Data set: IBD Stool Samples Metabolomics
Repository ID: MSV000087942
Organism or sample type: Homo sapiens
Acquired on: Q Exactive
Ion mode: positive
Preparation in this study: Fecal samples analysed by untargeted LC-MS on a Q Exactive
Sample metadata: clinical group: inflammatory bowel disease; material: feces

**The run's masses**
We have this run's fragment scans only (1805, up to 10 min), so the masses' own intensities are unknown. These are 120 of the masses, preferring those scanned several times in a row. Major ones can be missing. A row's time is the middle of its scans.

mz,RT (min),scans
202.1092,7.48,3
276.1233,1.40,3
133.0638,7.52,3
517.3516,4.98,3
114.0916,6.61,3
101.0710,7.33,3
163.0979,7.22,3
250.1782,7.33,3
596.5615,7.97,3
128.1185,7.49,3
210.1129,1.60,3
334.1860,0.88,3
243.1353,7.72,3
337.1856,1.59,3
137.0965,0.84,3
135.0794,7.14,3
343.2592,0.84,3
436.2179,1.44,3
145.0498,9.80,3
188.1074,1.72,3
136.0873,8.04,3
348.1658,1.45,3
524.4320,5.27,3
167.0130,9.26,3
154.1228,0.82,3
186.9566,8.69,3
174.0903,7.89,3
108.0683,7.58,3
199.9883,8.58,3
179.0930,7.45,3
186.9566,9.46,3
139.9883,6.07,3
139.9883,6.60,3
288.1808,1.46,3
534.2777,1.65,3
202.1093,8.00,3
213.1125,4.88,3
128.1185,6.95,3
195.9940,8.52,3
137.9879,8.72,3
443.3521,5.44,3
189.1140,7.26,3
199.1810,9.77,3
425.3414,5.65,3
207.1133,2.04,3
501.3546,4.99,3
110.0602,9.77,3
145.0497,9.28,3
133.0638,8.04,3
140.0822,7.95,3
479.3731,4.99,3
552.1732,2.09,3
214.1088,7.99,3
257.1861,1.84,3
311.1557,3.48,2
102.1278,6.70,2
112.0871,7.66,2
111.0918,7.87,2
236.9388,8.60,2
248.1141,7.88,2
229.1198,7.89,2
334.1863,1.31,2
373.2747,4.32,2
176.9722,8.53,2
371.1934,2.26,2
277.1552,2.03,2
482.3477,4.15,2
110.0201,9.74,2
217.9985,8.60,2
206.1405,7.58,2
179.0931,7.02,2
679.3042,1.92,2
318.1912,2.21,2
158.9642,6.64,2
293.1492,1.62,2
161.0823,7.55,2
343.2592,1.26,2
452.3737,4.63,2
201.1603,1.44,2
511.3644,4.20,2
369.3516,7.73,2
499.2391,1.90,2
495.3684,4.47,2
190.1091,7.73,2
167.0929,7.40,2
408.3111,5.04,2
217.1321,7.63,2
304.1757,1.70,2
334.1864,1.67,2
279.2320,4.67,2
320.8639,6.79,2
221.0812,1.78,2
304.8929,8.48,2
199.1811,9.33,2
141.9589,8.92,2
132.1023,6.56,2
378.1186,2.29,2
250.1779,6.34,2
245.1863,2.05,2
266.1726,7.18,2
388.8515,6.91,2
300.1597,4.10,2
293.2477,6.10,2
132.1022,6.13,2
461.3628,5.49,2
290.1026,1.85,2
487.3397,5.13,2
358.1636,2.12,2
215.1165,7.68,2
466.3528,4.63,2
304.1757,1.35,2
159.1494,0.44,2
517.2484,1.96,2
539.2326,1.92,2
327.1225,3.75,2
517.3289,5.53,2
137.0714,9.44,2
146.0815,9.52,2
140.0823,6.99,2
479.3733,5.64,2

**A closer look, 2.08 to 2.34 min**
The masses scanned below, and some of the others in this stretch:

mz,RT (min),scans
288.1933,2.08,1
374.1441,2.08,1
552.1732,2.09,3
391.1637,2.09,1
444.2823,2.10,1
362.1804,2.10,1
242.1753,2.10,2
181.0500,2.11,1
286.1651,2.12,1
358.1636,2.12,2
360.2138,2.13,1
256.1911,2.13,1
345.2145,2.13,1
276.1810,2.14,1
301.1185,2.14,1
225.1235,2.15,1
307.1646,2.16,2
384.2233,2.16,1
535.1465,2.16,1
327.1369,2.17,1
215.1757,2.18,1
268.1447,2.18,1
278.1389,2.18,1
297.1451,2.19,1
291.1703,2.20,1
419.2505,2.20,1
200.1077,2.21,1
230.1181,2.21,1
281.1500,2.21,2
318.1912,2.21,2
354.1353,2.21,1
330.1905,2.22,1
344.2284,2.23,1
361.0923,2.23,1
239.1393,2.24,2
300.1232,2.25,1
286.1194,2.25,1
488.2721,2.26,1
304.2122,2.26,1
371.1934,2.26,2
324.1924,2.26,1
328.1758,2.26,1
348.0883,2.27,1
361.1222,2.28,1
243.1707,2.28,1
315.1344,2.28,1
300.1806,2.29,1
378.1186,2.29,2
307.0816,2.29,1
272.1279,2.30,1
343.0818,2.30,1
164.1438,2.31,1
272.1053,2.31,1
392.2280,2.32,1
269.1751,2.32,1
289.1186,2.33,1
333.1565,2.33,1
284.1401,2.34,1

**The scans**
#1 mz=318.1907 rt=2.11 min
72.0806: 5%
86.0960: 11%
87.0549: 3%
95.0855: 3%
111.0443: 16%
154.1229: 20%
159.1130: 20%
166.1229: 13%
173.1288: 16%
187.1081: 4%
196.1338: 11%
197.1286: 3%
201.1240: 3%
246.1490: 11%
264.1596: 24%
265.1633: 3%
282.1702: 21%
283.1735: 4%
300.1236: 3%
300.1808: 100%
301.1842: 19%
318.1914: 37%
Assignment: Ion C15H28NO6+, likely [M+H]+ of C15H27NO6; structure open. Estimated probability 0.94.
Annotated peaks:
318.1914 precursor
300.1808 C15H26NO5+
282.1702 C15H24NO4+
264.1596 C15H22NO3+
246.1490 C15H20NO2+
196.1338 C11H18NO2+
166.1229 C10H16NO+
154.1229 C9H16NO+
111.0443 C6H7O2+
86.0960 C5H12N+
72.0806 C4H10N+

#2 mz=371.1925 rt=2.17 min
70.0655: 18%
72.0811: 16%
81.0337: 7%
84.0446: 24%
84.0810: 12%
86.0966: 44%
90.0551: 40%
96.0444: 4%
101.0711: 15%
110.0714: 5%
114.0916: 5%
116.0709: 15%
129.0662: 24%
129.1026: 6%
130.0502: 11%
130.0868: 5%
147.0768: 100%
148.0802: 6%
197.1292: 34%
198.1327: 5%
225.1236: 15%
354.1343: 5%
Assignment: Ion formula probably C16H27N4O6+. Another ion of the same compound would help confirm this. Estimated probability 0.53.
Annotated peaks:
225.1236 C11H17N2O3+
197.1292 C10H17N2O2+
147.0768 C5H11N2O3+
130.0868 C6H12NO2+
130.0502 C5H8NO3+
129.1026 C6H13N2O+
129.0662 C5H9N2O2+
116.0709 C5H10NO2+
114.0916 C6H12NO+
110.0714 C5H8N3+
101.0711 C4H9N2O+
96.0444 C5H6NO+
90.0551 C3H8NO2+
86.0966 C5H12N+
84.0810 C5H10N+
84.0446 C4H6NO+
81.0337 C5H5O+
72.0811 C4H10N+
70.0655 C4H8N+

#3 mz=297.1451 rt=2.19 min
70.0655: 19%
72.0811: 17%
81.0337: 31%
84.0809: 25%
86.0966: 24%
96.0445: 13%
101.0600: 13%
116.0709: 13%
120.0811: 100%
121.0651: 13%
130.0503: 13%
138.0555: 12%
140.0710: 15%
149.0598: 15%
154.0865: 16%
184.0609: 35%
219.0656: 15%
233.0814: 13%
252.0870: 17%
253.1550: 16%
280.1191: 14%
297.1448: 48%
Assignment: Composition C14H21N2O5+; not identified further. Estimated probability 0.97. Class: Carboxylic acids and derivatives.
Annotated peaks:
297.1448 precursor
280.1191 C14H18NO5+
253.1550 C13H21N2O3+
252.0870 C12H14NO5+
233.0814 C13H13O4+
219.0656 C12H11O4+
184.0609 C8H10NO4+
154.0865 C8H12NO2+
149.0598 C9H9O2+
140.0710 C7H10NO2+
138.0555 C7H8NO2+
130.0503 C5H8NO3+
121.0651 C8H9O+
120.0811 C8H10N+
116.0709 C5H10NO2+
101.0600 C5H9O2+
96.0445 C5H6NO+
86.0966 C5H12N+
84.0809 C5H10N+
81.0337 C5H5O+
72.0811 C4H10N+
70.0655 C4H8N+

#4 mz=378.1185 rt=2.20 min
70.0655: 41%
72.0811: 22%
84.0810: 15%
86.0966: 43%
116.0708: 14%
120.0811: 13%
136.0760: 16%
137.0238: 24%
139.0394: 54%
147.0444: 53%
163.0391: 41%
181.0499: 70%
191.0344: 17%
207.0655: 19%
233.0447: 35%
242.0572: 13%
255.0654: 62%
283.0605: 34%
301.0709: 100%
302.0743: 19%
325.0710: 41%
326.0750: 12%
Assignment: Composition C18H20NO8+; not identified further. Estimated probability 0.98.
Annotated peaks:
325.0710 C18H13O6+
301.0709 C16H13O6+
283.0605 C16H11O5+
255.0654 C15H11O4+
242.0572 C14H10O4+•
233.0447 C12H9O5+
207.0655 C11H11O4+
191.0344 C10H7O4+
181.0499 C9H9O4+
163.0391 C9H7O3+
147.0444 C9H7O2+
139.0394 C7H7O3+
137.0238 C7H5O3+

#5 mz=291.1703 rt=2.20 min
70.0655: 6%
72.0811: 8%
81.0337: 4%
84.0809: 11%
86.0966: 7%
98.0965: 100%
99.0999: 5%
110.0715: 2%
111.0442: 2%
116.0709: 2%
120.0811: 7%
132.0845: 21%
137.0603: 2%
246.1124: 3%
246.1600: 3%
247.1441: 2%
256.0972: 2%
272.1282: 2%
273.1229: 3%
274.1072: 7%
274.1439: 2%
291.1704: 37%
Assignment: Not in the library, but it fragments like H-Leu-Phe-OH (CC(C)CC(N)C(=O)NC(Cc1ccccc1)C(=O)O) offset by +12.0000 = +C. Likely C16H22N2O3, observed as [M+H]+. The link is tentative.
Annotated peaks:
291.1704 precursor
120.0811 C8H10N+
116.0709 C5H10NO2+
98.0965 C6H12N+
86.0966 C5H12N+
84.0809 C5H10N+
72.0811 C4H10N+
70.0655 C4H8N+

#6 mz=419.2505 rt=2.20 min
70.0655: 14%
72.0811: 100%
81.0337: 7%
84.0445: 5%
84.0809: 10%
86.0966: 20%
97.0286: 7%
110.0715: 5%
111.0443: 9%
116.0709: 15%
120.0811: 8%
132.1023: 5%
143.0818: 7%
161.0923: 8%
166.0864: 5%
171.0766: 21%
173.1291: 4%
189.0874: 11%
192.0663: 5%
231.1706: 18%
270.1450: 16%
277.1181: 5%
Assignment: Ion C18H35N4O7+, likely [M+H]+ of C18H34N4O7; structure open. Estimated probability 0.95. Class: Carboxylic acids and derivatives.
Possible structures for C18H34N4O7 [M+H]+ (probability):
0.22 CC(C)CC(NC(=O)C(NC(=O)C(NC(=O)C(N)CO)C(C)O)C(C)C)C(=O)O
0.03 CCC(C)C(NC(=O)C(NC(=O)C(NC(=O)C(N)CO)C(C)O)C(C)C)C(=O)O (in silico)
0.75 none of these
Annotated peaks:
270.1450 C12H20N3O4+
231.1706 C11H23N2O3+
192.0663 C10H10NO3+
189.0874 C7H13N2O4+
173.1291 C8H17N2O2+
171.0766 C7H11N2O3+
166.0864 C9H12NO2+
161.0923 C6H13N2O3+
143.0818 C6H11N2O2+
132.1023 C6H14NO2+
120.0811 C8H10N+
116.0709 C5H10NO2+
111.0443 C6H7O2+
110.0715 C5H8N3+
97.0286 C5H5O2+
86.0966 C5H12N+
84.0809 C5H10N+
84.0445 C4H6NO+
81.0337 C5H5O+
72.0811 C4H10N+
70.0655 C4H8N+

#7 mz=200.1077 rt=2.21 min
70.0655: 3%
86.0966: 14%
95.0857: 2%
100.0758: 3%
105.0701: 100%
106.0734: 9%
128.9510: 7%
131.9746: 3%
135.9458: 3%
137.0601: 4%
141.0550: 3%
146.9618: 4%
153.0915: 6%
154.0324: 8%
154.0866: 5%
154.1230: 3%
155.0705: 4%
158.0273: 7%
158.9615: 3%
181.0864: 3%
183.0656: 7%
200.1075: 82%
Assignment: Ion formula probably C13H14NO+. A better scan would help confirm this. Estimated probability 0.71.
Annotated peaks:
200.1075 precursor
105.0701 C8H9+

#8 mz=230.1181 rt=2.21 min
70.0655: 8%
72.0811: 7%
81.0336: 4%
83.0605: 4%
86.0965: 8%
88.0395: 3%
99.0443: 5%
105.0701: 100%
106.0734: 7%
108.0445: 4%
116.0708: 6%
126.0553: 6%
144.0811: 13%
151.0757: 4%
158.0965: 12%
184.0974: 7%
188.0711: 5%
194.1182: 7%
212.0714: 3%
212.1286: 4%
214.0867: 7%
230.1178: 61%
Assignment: Ion formula probably C14H16NO2+. Estimated probability 0.50.
Annotated peaks:
230.1178 precursor
214.0867 C13H12NO2+
188.0711 C11H10NO2+
158.0965 C11H12N+
144.0811 C10H10N+
126.0553 C6H8NO2+
116.0708 C5H10NO2+
108.0445 C6H6NO+
105.0701 C8H9+
99.0443 C5H7O2+
81.0336 C5H5O+
72.0811 C4H10N+
70.0655 C4H8N+

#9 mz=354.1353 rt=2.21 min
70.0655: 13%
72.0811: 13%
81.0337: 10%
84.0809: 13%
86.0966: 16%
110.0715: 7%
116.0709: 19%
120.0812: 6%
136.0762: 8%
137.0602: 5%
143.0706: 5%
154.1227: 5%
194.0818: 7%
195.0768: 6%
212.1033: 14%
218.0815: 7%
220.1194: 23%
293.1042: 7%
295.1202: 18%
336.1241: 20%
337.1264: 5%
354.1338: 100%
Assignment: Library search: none. Formula: undetermined. Neutral losses: H2O to 336.1241. Fragments with one fitting formula: 154.1227 C9H16NO+, 143.0706 C7H11O3+, 137.0602 C8H9O2+, 136.0762 C8H10NO+, 120.0812 C8H10N+, 116.0709 C5H10NO2+, 110.0715 C5H8N3+, 86.0966 C5H12N+, 84.0809 C5H10N+, 81.0337 C5H5O+, 72.0811 C4H10N+, 70.0655 C4H8N+.

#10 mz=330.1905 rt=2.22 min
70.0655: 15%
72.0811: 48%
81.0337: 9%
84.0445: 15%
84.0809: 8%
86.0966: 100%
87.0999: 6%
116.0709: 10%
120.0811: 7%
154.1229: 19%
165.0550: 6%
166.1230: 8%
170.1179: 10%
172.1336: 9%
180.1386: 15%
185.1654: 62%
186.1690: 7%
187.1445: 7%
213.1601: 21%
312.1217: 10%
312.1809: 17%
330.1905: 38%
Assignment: Tentatively the lipid CAR 9:2;O2 (C16H27NO6, [M+H]+). A better scan would help confirm this. Estimated probability 0.66.
Annotated peaks:
330.1905 precursor
312.1809 C16H26NO5+
180.1386 C11H18NO+
172.1336 C9H18NO2+
170.1179 C9H16NO2+
166.1230 C10H16NO+
165.0550 C9H9O3+
154.1229 C9H16NO+
120.0811 C8H10N+
116.0709 C5H10NO2+
86.0966 C5H12N+
84.0809 C5H10N+
84.0445 C4H6NO+
81.0337 C5H5O+
72.0811 C4H10N+
70.0655 C4H8N+

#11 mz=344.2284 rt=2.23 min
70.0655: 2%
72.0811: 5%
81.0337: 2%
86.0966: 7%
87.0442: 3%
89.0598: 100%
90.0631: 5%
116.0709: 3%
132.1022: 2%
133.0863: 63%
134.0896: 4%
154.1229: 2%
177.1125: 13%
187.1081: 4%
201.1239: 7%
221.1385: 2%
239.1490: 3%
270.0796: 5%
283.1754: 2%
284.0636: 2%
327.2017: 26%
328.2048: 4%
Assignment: heptaethylene glycol, OCCOCCOCCOCCOCCOCCOCCO; C14H30O8, [M+NH4]+. No standard was run. Estimated probability 0.95. Class: Organooxygen compounds.
Possible structures for C14H30O8 [M+NH4]+ (probability):
0.95 heptaethylene glycol, OCCOCCOCCOCCOCCOCCOCCO
0.05 none of these
Annotated peaks:
327.2017 C14H31O8+
177.1125 C8H17O4+ (*CCOCCOCCOCCO)
133.0863 C6H13O3+ (*CCOCCOCCO)
89.0598 C4H9O2+ (*CCOCCO)

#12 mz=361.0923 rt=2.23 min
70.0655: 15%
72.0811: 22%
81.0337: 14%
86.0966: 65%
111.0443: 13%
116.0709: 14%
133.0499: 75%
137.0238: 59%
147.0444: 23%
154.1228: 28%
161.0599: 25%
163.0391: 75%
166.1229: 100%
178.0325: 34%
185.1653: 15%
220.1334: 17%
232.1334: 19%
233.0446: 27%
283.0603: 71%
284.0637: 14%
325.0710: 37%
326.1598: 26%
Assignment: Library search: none. Formula: undetermined. Neutral losses: 2 H2O to 325.0710. Fragments with one fitting formula: 154.1228 C9H16NO+, 133.0499 C5H9O4+, 116.0709 C5H10NO2+, 111.0443 C6H7O2+, 86.0966 C5H12N+, 81.0337 C5H5O+, 72.0811 C4H10N+, 70.0655 C4H8N+.

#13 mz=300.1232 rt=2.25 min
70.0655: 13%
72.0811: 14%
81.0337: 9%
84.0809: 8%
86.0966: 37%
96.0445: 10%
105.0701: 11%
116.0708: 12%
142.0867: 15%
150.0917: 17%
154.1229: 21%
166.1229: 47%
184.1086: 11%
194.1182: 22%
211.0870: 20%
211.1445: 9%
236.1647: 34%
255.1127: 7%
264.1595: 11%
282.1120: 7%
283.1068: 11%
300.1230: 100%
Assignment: Ion formula probably C17H18NO4+. A better scan would help confirm this.

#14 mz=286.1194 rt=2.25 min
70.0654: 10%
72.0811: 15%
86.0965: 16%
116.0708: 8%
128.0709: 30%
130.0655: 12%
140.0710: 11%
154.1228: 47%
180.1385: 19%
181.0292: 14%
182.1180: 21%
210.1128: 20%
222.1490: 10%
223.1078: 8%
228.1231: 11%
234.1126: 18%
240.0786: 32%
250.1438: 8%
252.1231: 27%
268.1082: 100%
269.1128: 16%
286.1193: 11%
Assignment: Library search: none. Tentative formulas, best first: C15H16N3O3+, score 0.79. The first would be C15H15N3O3 as [M+H]+. Under C15H16N3O3+: fragments: 268.1082 C15H14N3O2+, 140.0710 C7H10NO2+, 130.0655 C9H8N+, 128.0709 C6H10NO2+, 116.0708 C5H10NO2+, 72.0811 C4H10N+, 70.0654 C4H8N+. Neutral losses: H2O to 268.1082, C2H6O to 240.0786.

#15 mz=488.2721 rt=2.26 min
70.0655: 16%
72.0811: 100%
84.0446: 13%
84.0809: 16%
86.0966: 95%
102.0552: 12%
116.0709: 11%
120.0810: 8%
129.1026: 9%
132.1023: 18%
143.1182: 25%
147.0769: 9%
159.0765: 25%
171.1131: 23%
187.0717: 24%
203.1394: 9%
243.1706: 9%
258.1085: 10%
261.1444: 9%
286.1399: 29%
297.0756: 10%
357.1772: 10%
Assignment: Ion C21H38N5O8+, likely [M+H]+ of C21H37N5O8; structure open. Estimated probability 0.92.
Possible structures for C21H37N5O8 [M+H]+ (probability):
0.10 CC(C)CC(NC(=O)C(C)NC(=O)C(CC(=O)O)NC(=O)C(C)NC(=O)C(N)C(C)C)C(=O)O (in silico)
0.90 none of these
Annotated peaks:
357.1772 C15H25N4O6+
286.1399 C12H20N3O5+
261.1444 C11H21N2O5+
258.1085 C10H16N3O5+
243.1706 C12H23N2O3+
203.1394 C9H19N2O3+
187.0717 C7H11N2O4+
171.1131 C8H15N2O2+
159.0765 C6H11N2O3+
147.0769 C5H11N2O3+
143.1182 C7H15N2O+
132.1023 C6H14NO2+
129.1026 C6H13N2O+
120.0810 C8H10N+
116.0709 C5H10NO2+
102.0552 C4H8NO2+
86.0966 C5H12N+
84.0809 C5H10N+
84.0446 C4H6NO+
72.0811 C4H10N+
70.0655 C4H8N+

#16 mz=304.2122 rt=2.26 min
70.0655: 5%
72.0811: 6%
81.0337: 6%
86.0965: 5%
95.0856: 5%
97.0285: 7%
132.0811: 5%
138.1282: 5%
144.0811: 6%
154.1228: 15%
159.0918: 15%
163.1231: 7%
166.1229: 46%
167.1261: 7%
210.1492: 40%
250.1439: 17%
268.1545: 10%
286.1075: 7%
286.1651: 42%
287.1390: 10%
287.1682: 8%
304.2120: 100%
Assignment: Ion C15H30NO5+, likely [M+H]+ of C15H29NO5; structure open. Estimated probability 0.74.
Annotated peaks:
304.2120 precursor
210.1492 C12H20NO2+
166.1229 C10H16NO+
154.1228 C9H16NO+
144.0811 C10H10N+
138.1282 C9H16N+
132.0811 C9H10N+
97.0285 C5H5O2+
95.0856 C7H11+
86.0965 C5H12N+
81.0337 C5H5O+
72.0811 C4H10N+
70.0655 C4H8N+

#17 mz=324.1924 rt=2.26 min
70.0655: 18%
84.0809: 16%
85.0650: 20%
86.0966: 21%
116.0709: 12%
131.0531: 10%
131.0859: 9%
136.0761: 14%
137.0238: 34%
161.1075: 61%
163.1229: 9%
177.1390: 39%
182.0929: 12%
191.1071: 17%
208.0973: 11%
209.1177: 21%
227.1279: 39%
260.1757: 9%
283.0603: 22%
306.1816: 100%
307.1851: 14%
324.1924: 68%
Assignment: Ion formula probably C16H26N3O4+. Estimated probability 0.55.
Annotated peaks:
324.1924 precursor
306.1816 C16H24N3O3+
260.1757 C15H22N3O+
227.1279 C12H19O4+
209.1177 C12H17O3+
208.0973 C11H14NO3+
191.1071 C12H15O2+
182.0929 C8H12N3O2+
177.1390 C11H17N2+
163.1229 C10H15N2+
161.1075 C10H13N2+
137.0238 C7H5O3+
136.0761 C8H10NO+
131.0859 C10H11+
116.0709 C5H10NO2+
86.0966 C5H12N+
85.0650 C5H9O+
84.0809 C5H10N+
70.0655 C4H8N+

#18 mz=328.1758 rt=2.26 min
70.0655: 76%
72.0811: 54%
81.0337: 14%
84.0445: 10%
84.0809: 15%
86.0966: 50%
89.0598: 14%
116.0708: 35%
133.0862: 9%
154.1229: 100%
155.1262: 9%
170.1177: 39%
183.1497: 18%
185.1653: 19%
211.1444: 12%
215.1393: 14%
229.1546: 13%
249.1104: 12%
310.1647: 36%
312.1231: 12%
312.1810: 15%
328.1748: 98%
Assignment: Ion formula probably C16H26NO6+. Estimated probability 0.81.
Annotated peaks:
328.1748 precursor
310.1647 C16H24NO5+
170.1177 C9H16NO2+
154.1229 C9H16NO+
133.0862 C6H13O3+
116.0708 C5H10NO2+
89.0598 C4H9O2+
86.0966 C5H12N+
84.0809 C5H10N+
84.0445 C4H6NO+
81.0337 C5H5O+
72.0811 C4H10N+
70.0655 C4H8N+

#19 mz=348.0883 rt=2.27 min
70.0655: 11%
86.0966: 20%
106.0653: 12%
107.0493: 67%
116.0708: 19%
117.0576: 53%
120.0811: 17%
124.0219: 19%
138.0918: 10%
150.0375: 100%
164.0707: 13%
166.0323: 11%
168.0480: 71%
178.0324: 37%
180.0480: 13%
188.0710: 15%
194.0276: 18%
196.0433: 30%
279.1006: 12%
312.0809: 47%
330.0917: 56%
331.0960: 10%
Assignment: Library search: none. Formula: undetermined. Fragments with one fitting formula: 138.0918 C8H12NO+, 120.0811 C8H10N+, 116.0708 C5H10NO2+, 107.0493 C7H7O+, 106.0653 C7H8N+, 86.0966 C5H12N+, 70.0655 C4H8N+.

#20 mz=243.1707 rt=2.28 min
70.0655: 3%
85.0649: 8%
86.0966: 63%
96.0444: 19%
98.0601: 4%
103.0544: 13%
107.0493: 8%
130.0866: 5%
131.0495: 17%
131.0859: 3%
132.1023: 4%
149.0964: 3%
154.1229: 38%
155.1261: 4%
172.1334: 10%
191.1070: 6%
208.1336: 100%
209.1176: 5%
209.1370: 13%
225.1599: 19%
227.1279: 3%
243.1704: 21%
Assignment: Composition C12H23N2O3+; not identified further. Estimated probability 0.91.
Annotated peaks:
243.1704 precursor
225.1599 C12H21N2O2+
208.1336 C12H18NO2+
172.1334 C9H18NO2+
154.1229 C9H16NO+
131.0495 C9H7O+
130.0866 C6H12NO2+
107.0493 C7H7O+
103.0544 C8H7+
98.0601 C5H8NO+
96.0444 C5H6NO+
86.0966 C5H12N+
85.0649 C5H9O+

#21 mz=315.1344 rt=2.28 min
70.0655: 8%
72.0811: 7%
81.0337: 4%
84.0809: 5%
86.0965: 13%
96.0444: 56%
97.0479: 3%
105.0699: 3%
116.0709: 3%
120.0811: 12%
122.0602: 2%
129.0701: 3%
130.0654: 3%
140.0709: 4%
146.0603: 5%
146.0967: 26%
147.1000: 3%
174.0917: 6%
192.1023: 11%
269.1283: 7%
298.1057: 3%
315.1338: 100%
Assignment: Composition C17H19N2O4+; not identified further. Estimated probability 0.98. Class: Carboxylic acids and derivatives.
Possible structures for C17H19N2O4 [M]+ (probability):
0.22 CC(C(=O)NC(Cc1ccccc1)C(=O)O)[n+]1cccc(O)c1 (in silico)
0.78 none of these
Annotated peaks:
315.1338 precursor
269.1283 C16H17N2O2+
192.1023 C11H14NO2+
174.0917 C11H12NO+
146.0967 C10H12N+
146.0603 C9H8NO+
140.0709 C7H10NO2+
130.0654 C9H8N+
129.0701 C10H9+
120.0811 C8H10N+
116.0709 C5H10NO2+
105.0699 C8H9+
96.0444 C5H6NO+
86.0965 C5H12N+
84.0809 C5H10N+
81.0337 C5H5O+
72.0811 C4H10N+
70.0655 C4H8N+

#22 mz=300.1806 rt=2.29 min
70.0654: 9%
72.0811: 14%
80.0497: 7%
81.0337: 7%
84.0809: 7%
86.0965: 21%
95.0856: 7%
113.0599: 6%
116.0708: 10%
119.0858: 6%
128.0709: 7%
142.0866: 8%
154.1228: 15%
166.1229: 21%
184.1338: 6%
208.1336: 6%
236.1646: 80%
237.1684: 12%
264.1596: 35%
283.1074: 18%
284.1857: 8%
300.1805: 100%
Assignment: Comes out with scan 1, and the two masses fit one molecule, C15H27NO6, as [M+H]+ there and [M+H-H2O]+ here. That would make the ion C15H26NO5+.
Annotated peaks:
300.1805 precursor
264.1596 C15H22NO3+
236.1646 C14H22NO2+
208.1336 C12H18NO2+
184.1338 C10H18NO2+
166.1229 C10H16NO+
154.1228 C9H16NO+
142.0866 C7H12NO2+
128.0709 C6H10NO2+
119.0858 C9H11+
116.0708 C5H10NO2+
113.0599 C6H9O2+
95.0856 C7H11+
86.0965 C5H12N+
84.0809 C5H10N+
81.0337 C5H5O+
80.0497 C5H6N+
72.0811 C4H10N+
70.0654 C4H8N+

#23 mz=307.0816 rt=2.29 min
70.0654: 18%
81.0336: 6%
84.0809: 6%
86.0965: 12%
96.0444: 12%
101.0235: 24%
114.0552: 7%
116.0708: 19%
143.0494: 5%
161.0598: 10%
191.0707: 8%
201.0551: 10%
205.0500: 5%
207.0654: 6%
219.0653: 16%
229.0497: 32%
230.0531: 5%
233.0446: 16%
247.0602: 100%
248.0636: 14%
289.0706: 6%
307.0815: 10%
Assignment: Formula only (level 4): ion C15H15O7+; adduct uncertain.
Annotated peaks:
307.0815 precursor
289.0706 C15H13O6+
247.0602 C13H11O5+
233.0446 C12H9O5+
229.0497 C13H9O4+
219.0653 C12H11O4+
207.0654 C11H11O4+
205.0500 C11H9O4+
201.0551 C12H9O3+
191.0707 C11H11O3+
161.0598 C10H9O2+
143.0494 C10H7O+
101.0235 C4H5O3+
81.0336 C5H5O+

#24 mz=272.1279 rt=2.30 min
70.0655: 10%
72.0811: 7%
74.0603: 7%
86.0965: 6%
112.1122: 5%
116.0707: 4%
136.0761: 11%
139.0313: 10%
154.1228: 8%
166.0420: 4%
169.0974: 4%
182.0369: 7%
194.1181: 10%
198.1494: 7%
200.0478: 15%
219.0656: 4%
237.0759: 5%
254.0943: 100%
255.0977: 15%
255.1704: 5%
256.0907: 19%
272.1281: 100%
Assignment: Ion formula probably C16H18NO3+. Estimated probability 0.76.
Annotated peaks:
272.1281 precursor
254.0943 C16H14O3+•
200.0478 C12H8O3+•
136.0761 C8H10NO+
116.0707 C5H10NO2+
86.0965 C5H12N+
74.0603 C3H8NO+
72.0811 C4H10N+
70.0655 C4H8N+

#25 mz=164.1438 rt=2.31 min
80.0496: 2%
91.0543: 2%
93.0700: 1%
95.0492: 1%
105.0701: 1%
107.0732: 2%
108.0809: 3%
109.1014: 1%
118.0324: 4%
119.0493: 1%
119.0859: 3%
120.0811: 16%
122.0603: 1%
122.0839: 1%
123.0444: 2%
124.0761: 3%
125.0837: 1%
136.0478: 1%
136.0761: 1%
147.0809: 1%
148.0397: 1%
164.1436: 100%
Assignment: Ion C11H18N+, likely [M+H]+ of C11H17N; structure open. Estimated probability 0.92.
Annotated peaks:
164.1436 precursor
120.0811 C8H10N+
119.0859 C9H11+
109.1014 C8H13+
108.0809 C7H10N+
107.0732 C7H9N+•
105.0701 C8H9+
93.0700 C7H9+
91.0543 C7H7+
80.0496 C5H6N+

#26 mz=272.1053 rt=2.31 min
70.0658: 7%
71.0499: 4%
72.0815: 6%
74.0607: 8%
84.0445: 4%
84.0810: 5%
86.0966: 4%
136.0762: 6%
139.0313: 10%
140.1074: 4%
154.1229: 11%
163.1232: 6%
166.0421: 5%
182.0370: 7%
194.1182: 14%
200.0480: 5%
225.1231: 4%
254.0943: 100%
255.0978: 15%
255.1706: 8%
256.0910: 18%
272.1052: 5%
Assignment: Ion C13H19ClNO3+, likely [M+H]+ of C13H18ClNO3; structure open. Estimated probability 0.87.
Possible structures for C13H18ClNO3 [M+H]+ (probability):
0.12 CC(NC(C)(CO)CO)C(=O)c1cccc(Cl)c1 (in silico)
0.04 CC1NC(C)(CO)COC1(O)c1cccc(Cl)c1 (in silico)
0.03 2-(3-chlorophenyl)-4-hydroxy-3,5,5-trimethylmorpholin-2-ol, CC1N(O)C(C)(C)COC1(O)c1cccc(Cl)c1
0.81 none of these
Annotated peaks:
272.1052 precursor
254.0943 C13H17ClNO2+
200.0480 C9H11ClNO2+
194.1182 C11H16NO2+
182.0370 C9H9ClNO+
166.0421 C9H9ClN+
154.1229 C9H16NO+
140.1074 C8H14NO+
139.0313 C8H8Cl+
136.0762 C8H10NO+
86.0966 C5H12N+
84.0810 C5H10N+
74.0607 C3H8NO+
72.0815 C4H10N+
71.0499 C4H7O+
70.0658 C4H8N+

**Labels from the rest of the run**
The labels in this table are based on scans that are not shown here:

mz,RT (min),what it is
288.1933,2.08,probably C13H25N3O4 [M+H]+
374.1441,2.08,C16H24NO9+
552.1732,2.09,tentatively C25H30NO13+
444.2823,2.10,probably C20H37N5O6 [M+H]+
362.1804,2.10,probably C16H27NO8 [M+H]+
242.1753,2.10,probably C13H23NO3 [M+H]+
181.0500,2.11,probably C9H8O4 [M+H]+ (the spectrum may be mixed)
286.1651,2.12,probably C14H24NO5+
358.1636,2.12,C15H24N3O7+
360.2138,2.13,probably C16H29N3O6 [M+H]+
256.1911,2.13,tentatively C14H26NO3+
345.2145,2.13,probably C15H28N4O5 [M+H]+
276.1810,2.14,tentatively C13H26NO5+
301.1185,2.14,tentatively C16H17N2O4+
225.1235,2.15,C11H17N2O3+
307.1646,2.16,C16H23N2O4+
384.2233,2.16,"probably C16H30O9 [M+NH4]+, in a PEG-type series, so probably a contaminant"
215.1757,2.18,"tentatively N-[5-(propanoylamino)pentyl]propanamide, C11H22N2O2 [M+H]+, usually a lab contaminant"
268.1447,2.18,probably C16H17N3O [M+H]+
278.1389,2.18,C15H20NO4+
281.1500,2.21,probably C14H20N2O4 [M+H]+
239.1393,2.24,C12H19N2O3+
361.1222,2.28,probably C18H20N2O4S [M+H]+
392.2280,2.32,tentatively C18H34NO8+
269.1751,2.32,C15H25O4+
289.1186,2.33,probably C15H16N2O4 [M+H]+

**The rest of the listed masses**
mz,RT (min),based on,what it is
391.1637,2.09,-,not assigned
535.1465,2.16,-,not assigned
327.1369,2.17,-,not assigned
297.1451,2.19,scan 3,C14H21N2O5+
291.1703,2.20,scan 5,probably C16H22N2O3 [M+H]+
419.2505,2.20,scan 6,probably C18H34N4O7 [M+H]+
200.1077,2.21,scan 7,tentatively C13H14NO+
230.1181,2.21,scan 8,tentatively C14H16NO2+
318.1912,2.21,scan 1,probably C15H27NO6 [M+H]+
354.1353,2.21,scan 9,not assigned
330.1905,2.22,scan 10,"tentatively CAR 9:2;O2, C16H27NO6 [M+H]+"
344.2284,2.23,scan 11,"heptaethylene glycol, C14H30O8 [M+NH4]+, usually a lab contaminant"
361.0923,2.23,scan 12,not assigned
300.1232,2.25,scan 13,tentatively C17H18NO4+
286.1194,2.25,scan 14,not assigned
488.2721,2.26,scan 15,probably C21H37N5O8 [M+H]+
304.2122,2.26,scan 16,probably C15H29NO5 [M+H]+
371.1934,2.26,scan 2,tentatively C16H27N4O6+
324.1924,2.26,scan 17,tentatively C16H26N3O4+
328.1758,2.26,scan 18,tentatively C16H26NO6+
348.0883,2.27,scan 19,not assigned
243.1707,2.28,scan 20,C12H23N2O3+
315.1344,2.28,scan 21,C17H19N2O4+
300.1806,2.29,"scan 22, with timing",probably [M+H-H2O]+ of the molecule that gives 318.1912 (C15H27NO6)
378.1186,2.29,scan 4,C18H20NO8+
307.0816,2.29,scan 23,C15H15O7+
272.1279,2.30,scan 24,tentatively C16H18NO3+
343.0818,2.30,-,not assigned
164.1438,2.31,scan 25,probably C11H17N [M+H]+
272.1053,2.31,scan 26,probably C13H18ClNO3 [M+H]+
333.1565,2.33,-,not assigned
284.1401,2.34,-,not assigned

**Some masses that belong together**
- At 2.21 min, 2 masses probably come from one molecule, C15H27NO6: 318.1912 [M+H]+ and 300.1806 [M+H-H2O]+.